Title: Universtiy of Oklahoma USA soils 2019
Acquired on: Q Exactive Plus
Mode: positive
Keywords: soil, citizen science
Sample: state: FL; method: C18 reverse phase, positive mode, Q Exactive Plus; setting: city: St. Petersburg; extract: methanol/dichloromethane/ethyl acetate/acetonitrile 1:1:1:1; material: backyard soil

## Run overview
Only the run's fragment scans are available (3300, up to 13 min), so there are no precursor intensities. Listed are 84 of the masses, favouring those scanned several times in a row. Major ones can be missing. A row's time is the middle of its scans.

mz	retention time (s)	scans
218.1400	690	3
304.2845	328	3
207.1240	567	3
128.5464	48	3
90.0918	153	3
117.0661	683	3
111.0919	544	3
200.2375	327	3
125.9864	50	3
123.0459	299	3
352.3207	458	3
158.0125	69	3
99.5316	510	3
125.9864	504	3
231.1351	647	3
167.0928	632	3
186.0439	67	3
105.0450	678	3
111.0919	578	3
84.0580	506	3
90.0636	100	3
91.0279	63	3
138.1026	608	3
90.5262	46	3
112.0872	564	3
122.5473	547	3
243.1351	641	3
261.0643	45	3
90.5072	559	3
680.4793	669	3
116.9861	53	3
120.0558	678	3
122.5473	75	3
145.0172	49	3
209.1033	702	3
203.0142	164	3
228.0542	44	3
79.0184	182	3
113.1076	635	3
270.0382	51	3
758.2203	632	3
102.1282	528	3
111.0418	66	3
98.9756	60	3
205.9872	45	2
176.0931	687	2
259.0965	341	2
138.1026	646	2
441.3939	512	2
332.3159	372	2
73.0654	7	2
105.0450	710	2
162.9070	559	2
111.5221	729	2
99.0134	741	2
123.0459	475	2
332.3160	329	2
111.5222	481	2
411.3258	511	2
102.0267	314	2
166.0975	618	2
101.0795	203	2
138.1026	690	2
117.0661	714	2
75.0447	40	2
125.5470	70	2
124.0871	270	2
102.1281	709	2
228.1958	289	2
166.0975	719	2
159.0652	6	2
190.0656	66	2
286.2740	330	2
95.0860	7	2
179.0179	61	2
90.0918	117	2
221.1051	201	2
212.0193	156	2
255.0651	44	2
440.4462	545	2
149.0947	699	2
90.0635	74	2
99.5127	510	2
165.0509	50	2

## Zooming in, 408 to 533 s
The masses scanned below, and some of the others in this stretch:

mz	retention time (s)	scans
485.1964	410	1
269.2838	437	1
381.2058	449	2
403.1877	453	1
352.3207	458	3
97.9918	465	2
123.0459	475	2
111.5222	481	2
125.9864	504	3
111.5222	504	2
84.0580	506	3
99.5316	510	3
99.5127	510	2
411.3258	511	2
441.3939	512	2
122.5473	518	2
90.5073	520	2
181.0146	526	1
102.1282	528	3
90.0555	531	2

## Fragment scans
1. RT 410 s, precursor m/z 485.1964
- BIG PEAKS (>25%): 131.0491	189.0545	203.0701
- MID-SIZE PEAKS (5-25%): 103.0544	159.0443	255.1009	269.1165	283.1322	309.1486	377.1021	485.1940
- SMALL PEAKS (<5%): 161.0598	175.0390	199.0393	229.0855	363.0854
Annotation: Ion C30H29O6+, likely [M+H]+ of C30H28O6; structure open. Class: Coumarins and derivatives.
Ranked candidates for C30H28O6 [M+H]+: Thamnosin, COc1cc2oc(=O)ccc2cc1C=CC1(C)CCC(C)=CC1c1cc2ccc(=O)oc2cc1OC (7%); C=C(C)C1C(c2c(OC)ccc3ccc(=O)oc23)C=C(C)CC1c1c(OC)ccc2ccc(=O)oc12 (4%); COc1ccc2ccc(=O)oc2c1C=CC1(C)CCC(C)=CC1c1c(OC)ccc2ccc(=O)oc12 (4%); none of these (85%)
Annotated peaks: 103.0544 C8H7+; 131.0491 C9H7O+; 159.0443 C10H7O2+; 161.0598 C10H9O2+; 189.0545 C11H9O3+; 203.0701 C12H11O3+; 229.0855 C14H13O3+; 283.1322 C18H19O3+; 309.1486 C20H21O3+; 377.1021 C22H17O6+; 485.1940 C30H29O6+ precursor

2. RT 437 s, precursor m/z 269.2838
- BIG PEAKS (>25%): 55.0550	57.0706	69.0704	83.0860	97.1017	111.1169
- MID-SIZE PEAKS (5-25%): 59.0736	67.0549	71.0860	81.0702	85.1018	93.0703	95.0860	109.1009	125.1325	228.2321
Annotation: Tentatively the lipid FOH 18:1 (C18H36O, [M+H]+).
Annotated peaks: 55.0550 C4H7+; 57.0706 C4H9+; 67.0549 C5H7+; 69.0704 C5H9+; 71.0860 C5H11+; 81.0702 C6H9+; 83.0860 C6H11+; 85.1018 C6H13+; 95.0860 C7H11+; 97.1017 C7H13+; 109.1009 C8H13+; 111.1169 C8H15+; 125.1325 C9H17+

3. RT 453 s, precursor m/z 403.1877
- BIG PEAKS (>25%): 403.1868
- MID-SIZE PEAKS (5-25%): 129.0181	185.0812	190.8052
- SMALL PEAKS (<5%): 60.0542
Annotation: Best ion formula, uncertain: C24H28NaO4+.
Annotated peaks: 129.0181 C5H5O4+; 185.0812 C9H13O4+; 403.1868 C24H28NaO4+ precursor

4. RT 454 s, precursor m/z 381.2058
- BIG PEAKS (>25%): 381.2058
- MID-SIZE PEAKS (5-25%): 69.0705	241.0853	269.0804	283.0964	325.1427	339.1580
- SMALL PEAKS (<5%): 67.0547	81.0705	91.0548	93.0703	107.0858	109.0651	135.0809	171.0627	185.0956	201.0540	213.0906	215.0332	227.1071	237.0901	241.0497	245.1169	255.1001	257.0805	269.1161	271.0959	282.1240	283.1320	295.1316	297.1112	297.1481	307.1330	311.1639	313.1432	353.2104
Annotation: Tentatively Clausarin, C=CC(C)(C)c1cc2c(O)c3c(c(C(C)(C)C=C)c2oc1=O)OC(C)(C)C=C3 or a related isomer (C24H28O4, [M+H]+). Class: Coumarins and derivatives.
Ranked candidates for C24H28O4 [M+H]+: Clausarin, C=CC(C)(C)c1cc2c(O)c3c(c(C(C)(C)C=C)c2oc1=O)OC(C)(C)C=C3 (23%); none of these (77%)
Annotated peaks: 67.0547 C5H7+; 69.0705 C5H9+; 81.0705 C6H9+; 91.0548 C7H7+; 93.0703 C7H9+; 107.0858 C8H11+; 109.0651 C7H9O+; 135.0809 C9H11O+; 213.0906 C14H13O2+; 227.1071 C15H15O2+; 241.0497 C14H9O4+; 245.1169 C15H17O3+; 257.0805 C15H13O4+; 269.0804 C16H13O4+; 271.0959 C16H15O4+; 283.0964 C17H15O4+; 297.1481 C19H21O3+; 307.1330 C20H19O3+; 311.1639 C20H23O3+; 313.1432 C19H21O4+; 325.1427 C20H21O4+; 353.2104 C23H29O3+; 381.2058 C24H29O4+ precursor

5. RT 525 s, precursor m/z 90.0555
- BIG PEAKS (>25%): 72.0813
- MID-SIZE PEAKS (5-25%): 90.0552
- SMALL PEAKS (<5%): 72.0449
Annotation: The ion is C3H8NO2+. Some main peaks are unassigned, so the spectrum may be mixed.

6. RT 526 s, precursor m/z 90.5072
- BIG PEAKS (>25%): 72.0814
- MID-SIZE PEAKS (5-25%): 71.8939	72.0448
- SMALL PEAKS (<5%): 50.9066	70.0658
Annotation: Formula: undetermined. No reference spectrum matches.

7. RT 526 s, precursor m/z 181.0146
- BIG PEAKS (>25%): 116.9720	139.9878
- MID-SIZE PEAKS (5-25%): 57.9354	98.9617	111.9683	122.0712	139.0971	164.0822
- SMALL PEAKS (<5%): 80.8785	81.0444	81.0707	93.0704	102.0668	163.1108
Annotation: Reads as inorganic or metal-containing ion.

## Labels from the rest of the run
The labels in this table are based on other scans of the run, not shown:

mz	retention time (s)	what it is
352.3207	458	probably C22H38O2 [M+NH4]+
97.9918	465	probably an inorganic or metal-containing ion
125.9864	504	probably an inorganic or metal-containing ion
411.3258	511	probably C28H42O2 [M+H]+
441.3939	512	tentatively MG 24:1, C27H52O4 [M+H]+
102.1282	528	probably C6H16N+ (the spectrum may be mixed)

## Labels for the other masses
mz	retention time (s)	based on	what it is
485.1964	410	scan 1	probably C30H28O6 [M+H]+
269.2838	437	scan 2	tentatively FOH 18:1, C18H36O [M+H]+
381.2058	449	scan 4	tentatively Clausarin or an isomer, C24H28O4 [M+H]+
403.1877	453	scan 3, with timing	probably [M+Na]+ of the molecule that gives 381.2058 (tentatively Clausarin or an isomer)
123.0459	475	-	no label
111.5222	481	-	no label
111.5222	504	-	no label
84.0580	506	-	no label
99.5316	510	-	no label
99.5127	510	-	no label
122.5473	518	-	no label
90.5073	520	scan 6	no label
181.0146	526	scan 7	probably an inorganic or metal-containing ion
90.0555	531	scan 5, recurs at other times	probably C3H8NO2+ (the spectrum may be mixed) (perhaps background, or a peak's tail)

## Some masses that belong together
- At 449 s, 2 masses probably come from one molecule, tentatively Clausarin or an isomer (C24H28O4): 381.2058 [M+H]+ and 403.1877 [M+Na]+.